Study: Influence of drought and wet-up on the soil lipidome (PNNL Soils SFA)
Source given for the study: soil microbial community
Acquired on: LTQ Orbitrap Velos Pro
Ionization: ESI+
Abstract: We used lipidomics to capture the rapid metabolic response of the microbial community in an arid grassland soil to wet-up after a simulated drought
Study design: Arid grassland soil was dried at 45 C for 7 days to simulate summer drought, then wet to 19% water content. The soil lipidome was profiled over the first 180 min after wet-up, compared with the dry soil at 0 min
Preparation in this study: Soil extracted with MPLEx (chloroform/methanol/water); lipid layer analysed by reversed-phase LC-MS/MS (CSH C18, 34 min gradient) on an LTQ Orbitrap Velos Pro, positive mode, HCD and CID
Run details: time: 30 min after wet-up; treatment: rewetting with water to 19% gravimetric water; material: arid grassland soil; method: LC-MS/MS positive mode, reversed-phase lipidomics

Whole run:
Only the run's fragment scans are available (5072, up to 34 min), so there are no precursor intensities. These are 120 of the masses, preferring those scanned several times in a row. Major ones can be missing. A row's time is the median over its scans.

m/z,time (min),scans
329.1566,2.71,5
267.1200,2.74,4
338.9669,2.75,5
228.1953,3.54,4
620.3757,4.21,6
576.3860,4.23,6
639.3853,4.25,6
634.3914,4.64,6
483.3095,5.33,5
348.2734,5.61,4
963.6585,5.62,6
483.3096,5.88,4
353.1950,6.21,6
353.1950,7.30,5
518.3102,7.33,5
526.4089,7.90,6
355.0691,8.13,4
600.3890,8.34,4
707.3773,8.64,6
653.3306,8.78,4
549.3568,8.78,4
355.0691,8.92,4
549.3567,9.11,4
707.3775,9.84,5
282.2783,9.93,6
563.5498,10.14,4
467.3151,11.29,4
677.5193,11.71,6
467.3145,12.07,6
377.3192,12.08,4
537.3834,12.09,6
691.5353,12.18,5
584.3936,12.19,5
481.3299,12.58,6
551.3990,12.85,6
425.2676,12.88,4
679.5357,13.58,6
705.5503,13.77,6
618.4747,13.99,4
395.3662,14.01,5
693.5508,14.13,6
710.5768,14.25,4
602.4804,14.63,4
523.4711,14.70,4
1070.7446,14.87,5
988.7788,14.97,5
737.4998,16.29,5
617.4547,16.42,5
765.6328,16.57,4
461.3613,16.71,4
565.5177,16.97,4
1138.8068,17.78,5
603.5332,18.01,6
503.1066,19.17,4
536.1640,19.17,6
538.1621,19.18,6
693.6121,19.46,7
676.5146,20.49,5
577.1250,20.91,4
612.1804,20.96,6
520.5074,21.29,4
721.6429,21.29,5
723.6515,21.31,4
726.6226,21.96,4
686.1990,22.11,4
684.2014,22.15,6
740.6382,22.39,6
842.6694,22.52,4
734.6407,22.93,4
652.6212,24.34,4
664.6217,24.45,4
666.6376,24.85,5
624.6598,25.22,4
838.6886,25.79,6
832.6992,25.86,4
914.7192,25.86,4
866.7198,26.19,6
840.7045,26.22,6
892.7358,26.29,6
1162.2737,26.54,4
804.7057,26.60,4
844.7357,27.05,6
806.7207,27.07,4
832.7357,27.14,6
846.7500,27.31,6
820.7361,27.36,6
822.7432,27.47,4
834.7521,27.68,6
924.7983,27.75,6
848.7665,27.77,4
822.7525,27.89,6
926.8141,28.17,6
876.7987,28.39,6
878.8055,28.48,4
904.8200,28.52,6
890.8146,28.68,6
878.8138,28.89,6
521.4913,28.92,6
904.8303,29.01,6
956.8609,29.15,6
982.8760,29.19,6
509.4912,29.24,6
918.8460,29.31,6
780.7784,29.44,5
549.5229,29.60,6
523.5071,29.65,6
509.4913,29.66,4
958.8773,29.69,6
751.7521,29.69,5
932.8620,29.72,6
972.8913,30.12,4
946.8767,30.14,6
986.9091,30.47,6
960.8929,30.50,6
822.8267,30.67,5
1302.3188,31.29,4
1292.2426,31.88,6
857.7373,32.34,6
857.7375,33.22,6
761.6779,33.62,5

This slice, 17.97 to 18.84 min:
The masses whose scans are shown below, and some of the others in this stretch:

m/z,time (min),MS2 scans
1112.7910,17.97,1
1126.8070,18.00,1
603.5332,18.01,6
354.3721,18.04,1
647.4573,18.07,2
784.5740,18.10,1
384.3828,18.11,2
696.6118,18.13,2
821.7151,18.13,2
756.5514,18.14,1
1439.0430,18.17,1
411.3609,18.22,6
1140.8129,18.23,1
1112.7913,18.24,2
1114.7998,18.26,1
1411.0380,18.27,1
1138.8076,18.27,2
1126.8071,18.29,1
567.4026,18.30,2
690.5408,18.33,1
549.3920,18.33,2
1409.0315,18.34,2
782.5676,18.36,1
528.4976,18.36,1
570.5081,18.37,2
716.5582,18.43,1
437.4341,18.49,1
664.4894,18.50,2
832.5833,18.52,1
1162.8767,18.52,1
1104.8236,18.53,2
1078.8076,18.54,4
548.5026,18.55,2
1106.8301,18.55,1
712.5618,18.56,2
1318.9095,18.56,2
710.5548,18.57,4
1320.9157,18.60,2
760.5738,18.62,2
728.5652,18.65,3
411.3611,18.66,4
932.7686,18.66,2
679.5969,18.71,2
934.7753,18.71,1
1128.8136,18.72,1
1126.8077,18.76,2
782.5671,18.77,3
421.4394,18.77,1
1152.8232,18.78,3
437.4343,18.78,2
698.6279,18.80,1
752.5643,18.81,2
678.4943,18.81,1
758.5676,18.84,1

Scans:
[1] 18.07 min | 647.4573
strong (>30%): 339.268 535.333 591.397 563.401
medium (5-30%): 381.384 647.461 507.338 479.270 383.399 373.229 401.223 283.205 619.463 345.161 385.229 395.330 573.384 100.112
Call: Ion formula probably C42H64O3P+. Confidence 0.59. Likely class: Benzene and substituted derivatives.
Candidates for C42H63O3P [M+H]+, with the chance of each:
- Irgafos 168, CC(C)(C)c1ccc(OP(Oc2ccc(C(C)(C)C)cc2C(C)(C)C)Oc2ccc(C(C)(C)C)cc2C(C)(C)C)c(C(C)(C)C)c1, p=0.24
- tris(3,5-ditert-butylphenyl) phosphite, CC(C)(C)c1cc(OP(Oc2cc(C(C)(C)C)cc(C(C)(C)C)c2)Oc2cc(C(C)(C)C)cc(C(C)(C)C)c2)cc(C(C)(C)C)c1, p=0.04
- other, p=0.72
Assigned peaks:
- 647.461 = C42H64O3P+ precursor
- 535.333 = C34H48O3P+
- 479.270 = C30H40O3P+
- 401.223 = C24H34O3P+
- 345.161 = C20H26O3P+

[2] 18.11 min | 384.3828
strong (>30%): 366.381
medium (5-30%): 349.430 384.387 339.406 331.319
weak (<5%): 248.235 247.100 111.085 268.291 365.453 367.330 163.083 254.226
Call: Ion formula probably C24H50NO2+. Some main peaks are unassigned, so the spectrum may be mixed.

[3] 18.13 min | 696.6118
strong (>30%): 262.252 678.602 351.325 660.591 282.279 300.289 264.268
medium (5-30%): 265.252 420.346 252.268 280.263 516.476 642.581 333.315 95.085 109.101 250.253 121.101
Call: A weak lead: Cer 42:2;O5, C42H81NO6, [M+H]+. Confidence 0.71.
Assigned peaks:
- 678.602 = C42H80NO5+
- 660.591 = C42H78NO4+
- 642.581 = C42H76NO3+
- 351.325 = C23H43O2+
- 333.315 = C23H41O+
- 300.289 = C18H38NO2+
- 282.279 = C18H36NO+
- 280.263 = C18H34NO+
- 265.252 = C18H33O+
- 264.268 = C18H34N+
- 262.252 = C18H32N+
- 252.268 = C17H34N+
- 250.253 = C17H32N+
- 121.101 = C9H13+
- 109.101 = C8H13+
- 95.085 = C7H11+

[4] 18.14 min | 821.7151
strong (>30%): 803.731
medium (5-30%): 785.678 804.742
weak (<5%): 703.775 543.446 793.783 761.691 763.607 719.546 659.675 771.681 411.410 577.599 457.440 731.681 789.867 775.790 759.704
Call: Ion formula probably C58H93O2+. This ion alone may not settle the call. Some main peaks are unassigned, so the spectrum may be mixed.

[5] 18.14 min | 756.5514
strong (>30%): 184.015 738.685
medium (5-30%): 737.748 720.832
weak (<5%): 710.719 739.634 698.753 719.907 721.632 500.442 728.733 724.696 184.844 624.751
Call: Probably PC 34:3, C42H78NO8P, as [M+H]+. Confidence 0.76.
Assigned peaks:
- 184.015 = C7H7NO3P+

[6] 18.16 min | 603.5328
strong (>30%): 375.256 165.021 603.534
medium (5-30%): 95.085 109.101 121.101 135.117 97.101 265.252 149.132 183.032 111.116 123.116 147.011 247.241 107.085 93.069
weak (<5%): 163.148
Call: Ion formula probably C39H71O4+.

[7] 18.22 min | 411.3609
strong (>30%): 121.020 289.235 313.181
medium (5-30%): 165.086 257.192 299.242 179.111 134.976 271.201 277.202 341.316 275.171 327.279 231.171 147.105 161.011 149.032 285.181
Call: The ion is C29H47O+. A better scan would help confirm this. Some main peaks are unassigned, so the spectrum may be mixed.

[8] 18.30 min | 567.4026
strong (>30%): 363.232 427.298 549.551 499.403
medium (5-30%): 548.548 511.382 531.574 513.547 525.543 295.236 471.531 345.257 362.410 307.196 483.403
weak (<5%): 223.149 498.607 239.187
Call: The ion is C36H55O5+. A better scan would help confirm this. Some main peaks are unassigned, so the spectrum may be mixed.

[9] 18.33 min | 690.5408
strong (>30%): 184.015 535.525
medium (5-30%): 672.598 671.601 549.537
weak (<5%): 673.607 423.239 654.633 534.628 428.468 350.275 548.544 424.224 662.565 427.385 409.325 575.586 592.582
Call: Ion formula probably C38H77NO7P+. A better scan would help confirm this. Confidence 0.73.
Assigned peaks:
- 184.015 = C7H7NO3P+

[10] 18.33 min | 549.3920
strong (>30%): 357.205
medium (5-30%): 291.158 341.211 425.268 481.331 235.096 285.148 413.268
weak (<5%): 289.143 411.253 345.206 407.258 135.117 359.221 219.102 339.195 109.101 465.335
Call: Ion formula probably C36H53O4+. Confidence 0.79. Likely class: Prenol lipids.
Assigned peaks:
- 481.331 = C31H45O4+
- 425.268 = C27H37O4+
- 413.268 = C26H37O4+
- 411.253 = C26H35O4+
- 407.258 = C27H35O3+
- 357.205 = C22H29O4+
- 345.206 = C21H29O4+
- 341.211 = C22H29O3+
- 291.158 = C17H23O4+
- 289.143 = C17H21O4+
- 285.148 = C18H21O3+
- 235.096 = C13H15O4+

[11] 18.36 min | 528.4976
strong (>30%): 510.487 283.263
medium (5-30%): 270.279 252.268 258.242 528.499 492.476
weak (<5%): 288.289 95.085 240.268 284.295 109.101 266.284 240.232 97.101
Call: A weak lead: Cer 32:0;O3, C32H65NO4, [M+H]+. Confidence 0.62.
Assigned peaks:
- 528.499 = C32H66NO4+ precursor
- 510.487 = C32H64NO3+
- 492.476 = C32H62NO2+
- 283.263 = C18H35O2+
- 270.279 = C17H36NO+
- 258.242 = C15H32NO2+
- 252.268 = C17H34N+

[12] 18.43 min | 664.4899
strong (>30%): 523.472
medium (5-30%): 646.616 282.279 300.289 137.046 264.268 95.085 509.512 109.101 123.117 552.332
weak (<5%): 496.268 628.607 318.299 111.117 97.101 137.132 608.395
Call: phosphatidylethanolamine; PE 30:0; C35H70NO8P; [M+H]+.
Assigned peaks:
- 523.472 = C33H63O4+
- 318.299 = C18H40NO3+
- 300.289 = C18H38NO2+
- 282.279 = C18H36NO+
- 264.268 = C18H34N+
- 137.132 = C10H17+
- 123.117 = C9H15+
- 111.117 = C8H15+
- 109.101 = C8H13+
- 97.101 = C7H13+
- 95.085 = C7H11+

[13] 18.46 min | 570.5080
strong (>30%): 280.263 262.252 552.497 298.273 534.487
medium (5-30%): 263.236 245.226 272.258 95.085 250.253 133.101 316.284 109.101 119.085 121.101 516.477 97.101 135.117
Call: Ion C34H68NO5+, likely [M+H]+ of C34H67NO5; structure open. Confidence 0.97.
Assigned peaks:
- 552.497 = C34H66NO4+
- 534.487 = C34H64NO3+
- 516.477 = C34H62NO2+
- 316.284 = C18H38NO3+
- 298.273 = C18H36NO2+
- 280.263 = C18H34NO+
- 272.258 = C16H34NO2+
- 263.236 = C18H31O+
- 262.252 = C18H32N+
- 250.253 = C17H32N+
- 245.226 = C18H29+
- 135.117 = C10H15+
- 133.101 = C10H13+
- 121.101 = C9H13+
- 119.085 = C9H11+
- 109.101 = C8H13+
- 97.101 = C7H13+
- 95.085 = C7H11+

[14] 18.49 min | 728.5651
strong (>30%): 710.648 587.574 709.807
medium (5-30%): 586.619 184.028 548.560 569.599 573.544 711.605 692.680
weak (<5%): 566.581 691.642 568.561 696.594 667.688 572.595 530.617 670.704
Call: Ion formula probably C41H78NO9+. A better scan would help confirm this. Some main peaks are unassigned, so the spectrum may be mixed.

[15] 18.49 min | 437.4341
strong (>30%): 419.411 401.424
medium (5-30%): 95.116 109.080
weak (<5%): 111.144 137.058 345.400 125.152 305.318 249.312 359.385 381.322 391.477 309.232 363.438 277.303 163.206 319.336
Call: The ion is C29H57O2+. A better scan would help confirm this. Some main peaks are unassigned, so the spectrum may be mixed.

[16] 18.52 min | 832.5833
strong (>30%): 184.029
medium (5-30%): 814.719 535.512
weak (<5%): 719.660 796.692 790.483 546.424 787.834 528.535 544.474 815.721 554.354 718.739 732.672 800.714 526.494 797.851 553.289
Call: Ion formula probably C48H83NO8P+. A better scan would help confirm this.

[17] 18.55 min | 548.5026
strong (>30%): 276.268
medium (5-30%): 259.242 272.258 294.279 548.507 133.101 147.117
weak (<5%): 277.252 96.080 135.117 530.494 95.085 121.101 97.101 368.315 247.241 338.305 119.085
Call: The ion is C35H66NO3+. Confidence 1.00.
Assigned peaks:
- 548.507 = C35H66NO3+ precursor
- 530.494 = C35H64NO2+
- 294.279 = C19H36NO+
- 277.252 = C19H33O+
- 276.268 = C19H34N+
- 272.258 = C16H34NO2+
- 259.242 = C19H31+
- 147.117 = C11H15+
- 135.117 = C10H15+
- 133.101 = C10H13+
- 121.101 = C9H13+
- 97.101 = C7H13+
- 96.080 = C6H10N+
- 95.085 = C7H11+

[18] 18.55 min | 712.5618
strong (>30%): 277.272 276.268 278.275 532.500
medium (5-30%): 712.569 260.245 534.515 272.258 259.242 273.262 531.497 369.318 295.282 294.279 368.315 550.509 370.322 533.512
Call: Ion formula probably C41H76NO8+. Confidence 0.90. Likely class: Sphingolipids. The selected precursor is its M+2 isotope peak.

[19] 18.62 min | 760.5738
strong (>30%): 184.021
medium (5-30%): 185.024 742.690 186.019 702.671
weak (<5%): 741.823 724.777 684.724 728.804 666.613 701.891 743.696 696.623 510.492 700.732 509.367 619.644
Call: Ion formula probably C42H81NO8P+. The selected precursor is its M+2 isotope peak.

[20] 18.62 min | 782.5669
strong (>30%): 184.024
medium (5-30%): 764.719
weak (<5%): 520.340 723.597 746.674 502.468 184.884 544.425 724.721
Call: Probably PC 36:4, C44H80NO8P, as [M+H]+. Confidence 0.80.
Assigned peaks:
- 184.024 = C7H6NO5+

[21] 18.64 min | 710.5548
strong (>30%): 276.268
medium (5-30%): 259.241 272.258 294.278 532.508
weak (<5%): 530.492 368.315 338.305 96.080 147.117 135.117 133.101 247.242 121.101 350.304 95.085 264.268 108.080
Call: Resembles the [M+H]+ spectrum of HexCer 34:3;O2 (m/z 696.5409); the precursor differs by +CH2. That gives C41H75NO8 ([M+H]+). Reads as one more CH2 (methylated form or homolog). The link is tentative.
Assigned peaks:
- 532.508 = C35H66NO2+
- 530.492 = C35H64NO2+
- 368.315 = C22H42NO3+
- 350.304 = C22H40NO2+
- 338.305 = C21H40NO2+
- 294.278 = C19H36NO+
- 276.268 = C19H34N+
- 272.258 = C16H34NO2+
- 264.268 = C18H34N+
- 259.241 = C19H31+
- 247.242 = C18H31+
- 147.117 = C11H15+
- 135.117 = C10H15+
- 133.101 = C10H13+
- 121.101 = C9H13+
- 108.080 = C7H10N+

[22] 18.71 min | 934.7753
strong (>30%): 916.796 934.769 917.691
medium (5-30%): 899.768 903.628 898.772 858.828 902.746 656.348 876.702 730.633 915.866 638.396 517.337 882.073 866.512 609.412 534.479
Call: Ion formula probably C60H102NO6+. The selected precursor is its M+2 isotope peak.

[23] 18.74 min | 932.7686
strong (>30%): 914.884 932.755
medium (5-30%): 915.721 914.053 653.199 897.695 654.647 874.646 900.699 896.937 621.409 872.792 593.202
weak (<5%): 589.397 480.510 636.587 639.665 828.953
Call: Ion formula probably C60H102NO6+. Some main peaks are unassigned, so the spectrum may be mixed.

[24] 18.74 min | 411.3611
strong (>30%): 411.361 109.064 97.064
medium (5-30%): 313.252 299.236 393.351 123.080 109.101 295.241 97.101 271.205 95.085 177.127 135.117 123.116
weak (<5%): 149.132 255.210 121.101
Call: Ion C29H47O+, likely [M+H]+ of C29H46O; structure open. Confidence 0.96. Likely class: Steroids and steroid derivatives.
Candidates for C29H46O [M+H]+, with the chance of each:
- Stigmasta-4,22-dien-3-one, CCC(C=CC(C)C1CCC2C3CCC4=CC(=O)CCC4(C)C3CCC12C)C(C)C, p=0.21
- C=C(CCC(C)C1CCC2C3CCC4=CC(=O)CCC4(C)C3CCC12C)C(C)CC, p=0.03
- other, p=0.76
Assigned peaks:
- 411.361 = C29H47O+ precursor
- 393.351 = C29H45+
- 313.252 = C22H33O+
- 299.236 = C21H31O+
- 295.241 = C22H31+
- 271.205 = C19H27O+
- 255.210 = C19H27+
- 177.127 = C12H17O+
- 149.132 = C11H17+
- 135.117 = C10H15+
- 123.116 = C9H15+
- 123.080 = C8H11O+
- 121.101 = C9H13+
- 109.101 = C8H13+
- 109.064 = C7H9O+
- 97.101 = C7H13+
- 97.064 = C6H9O+
- 95.085 = C7H11+

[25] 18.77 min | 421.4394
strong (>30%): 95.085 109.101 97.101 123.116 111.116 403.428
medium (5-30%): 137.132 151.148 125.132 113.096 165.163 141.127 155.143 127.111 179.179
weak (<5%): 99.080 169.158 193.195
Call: Ion C29H57O+, likely [M+H]+ of C29H56O; structure open. Confidence 0.80.
Candidates for C29H56O [M+H]+, with the chance of each:
- nonacos-10-en-2-one, CCCCCCCCCCCCCCCCCCC=CCCCCCCCC(C)=O, p=0.18
- other, p=0.82
Assigned peaks:
- 403.428 = C29H55+
- 193.195 = C14H25+
- 179.179 = C13H23+
- 169.158 = C11H21O+
- 165.163 = C12H21+
- 155.143 = C10H19O+
- 151.148 = C11H19+
- 141.127 = C9H17O+
- 137.132 = C10H17+
- 127.111 = C8H15O+
- 125.132 = C9H17+
- 123.116 = C9H15+
- 113.096 = C7H13O+
- 111.116 = C8H15+
- 109.101 = C8H13+
- 99.080 = C6H11O+
- 97.101 = C7H13+
- 95.085 = C7H11+

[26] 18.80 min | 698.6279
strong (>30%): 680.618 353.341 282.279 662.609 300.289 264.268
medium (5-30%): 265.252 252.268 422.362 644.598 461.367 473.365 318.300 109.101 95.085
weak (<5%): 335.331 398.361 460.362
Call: Ion C42H84NO6+, likely [M+H]+ of C42H83NO6; structure open. Confidence 0.99. Likely class: Sphingolipids.
Assigned peaks:
- 680.618 = C42H82NO5+
- 662.609 = C42H80NO4+
- 644.598 = C42H78NO3+
- 460.362 = C25H50NO6+
- 398.361 = C24H48NO3+
- 353.341 = C23H45O2+
- 335.331 = C23H43O+
- 318.300 = C18H40NO3+
- 300.289 = C18H38NO2+
- 282.279 = C18H36NO+
- 265.252 = C18H33O+
- 264.268 = C18H34N+
- 252.268 = C17H34N+
- 109.101 = C8H13+
- 95.085 = C7H11+

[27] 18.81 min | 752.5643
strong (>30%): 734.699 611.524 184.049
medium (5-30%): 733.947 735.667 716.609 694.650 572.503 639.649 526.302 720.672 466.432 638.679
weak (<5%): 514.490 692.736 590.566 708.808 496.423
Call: Ion formula probably C43H78NO9+. This ion alone may not settle the call.

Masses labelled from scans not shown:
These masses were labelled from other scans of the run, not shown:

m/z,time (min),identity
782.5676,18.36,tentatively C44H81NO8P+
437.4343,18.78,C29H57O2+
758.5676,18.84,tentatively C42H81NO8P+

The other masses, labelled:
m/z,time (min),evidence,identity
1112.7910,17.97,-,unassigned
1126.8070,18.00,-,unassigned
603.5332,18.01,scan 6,tentatively C39H71O4+
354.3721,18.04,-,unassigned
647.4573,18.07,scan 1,tentatively C42H64O3P+
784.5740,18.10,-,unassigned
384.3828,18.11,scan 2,tentatively C24H50NO2+ (the spectrum may be mixed)
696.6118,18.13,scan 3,"tentatively Cer 42:2;O5, C42H81NO6 [M+H]+"
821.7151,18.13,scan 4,tentatively C58H93O2+ (the spectrum may be mixed)
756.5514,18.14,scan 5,"likely PC 34:3, C42H78NO8P [M+H]+"
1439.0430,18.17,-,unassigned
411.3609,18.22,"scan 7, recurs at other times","probably C29H47O+ (the spectrum may be mixed) (perhaps background, or a peak's tail)"
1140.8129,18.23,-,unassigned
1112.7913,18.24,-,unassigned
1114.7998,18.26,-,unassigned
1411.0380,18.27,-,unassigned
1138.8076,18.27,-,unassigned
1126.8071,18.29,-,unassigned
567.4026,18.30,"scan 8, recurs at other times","probably C36H55O5+ (the spectrum may be mixed) (perhaps background, or a peak's tail)"
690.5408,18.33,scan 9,tentatively C38H77NO7P+
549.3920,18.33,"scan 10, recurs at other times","tentatively C36H53O4+ (perhaps background, or a peak's tail)"
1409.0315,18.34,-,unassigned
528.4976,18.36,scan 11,"tentatively Cer 32:0;O3, C32H65NO4 [M+H]+"
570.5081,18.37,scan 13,probably C34H67NO5 [M+H]+
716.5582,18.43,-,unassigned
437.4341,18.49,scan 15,probably C29H57O2+ (the spectrum may be mixed)
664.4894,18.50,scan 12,"PE 30:0, C35H70NO8P [M+H]+"
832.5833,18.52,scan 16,tentatively C48H83NO8P+
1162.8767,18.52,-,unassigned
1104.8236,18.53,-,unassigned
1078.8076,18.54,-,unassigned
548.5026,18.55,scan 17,C35H66NO3+
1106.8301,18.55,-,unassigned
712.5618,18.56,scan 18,perhaps an isotope peak of C41H76NO8+
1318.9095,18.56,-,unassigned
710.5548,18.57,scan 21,probably C41H75NO8 [M+H]+
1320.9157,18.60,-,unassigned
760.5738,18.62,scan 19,perhaps an isotope peak of C42H81NO8P+
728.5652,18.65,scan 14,tentatively C41H78NO9+ (the spectrum may be mixed)
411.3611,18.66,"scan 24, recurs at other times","probably C29H46O [M+H]+ (perhaps background, or a peak's tail)"
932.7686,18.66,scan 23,tentatively C60H102NO6+ (the spectrum may be mixed)
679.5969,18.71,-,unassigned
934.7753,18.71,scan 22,perhaps an isotope peak of C60H102NO6+
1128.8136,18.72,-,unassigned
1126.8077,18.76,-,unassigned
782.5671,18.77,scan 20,"likely PC 36:4, C44H80NO8P [M+H]+"
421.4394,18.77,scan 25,probably C29H56O [M+H]+
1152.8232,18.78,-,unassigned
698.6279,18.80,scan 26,probably C42H83NO6 [M+H]+
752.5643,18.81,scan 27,tentatively C43H78NO9+
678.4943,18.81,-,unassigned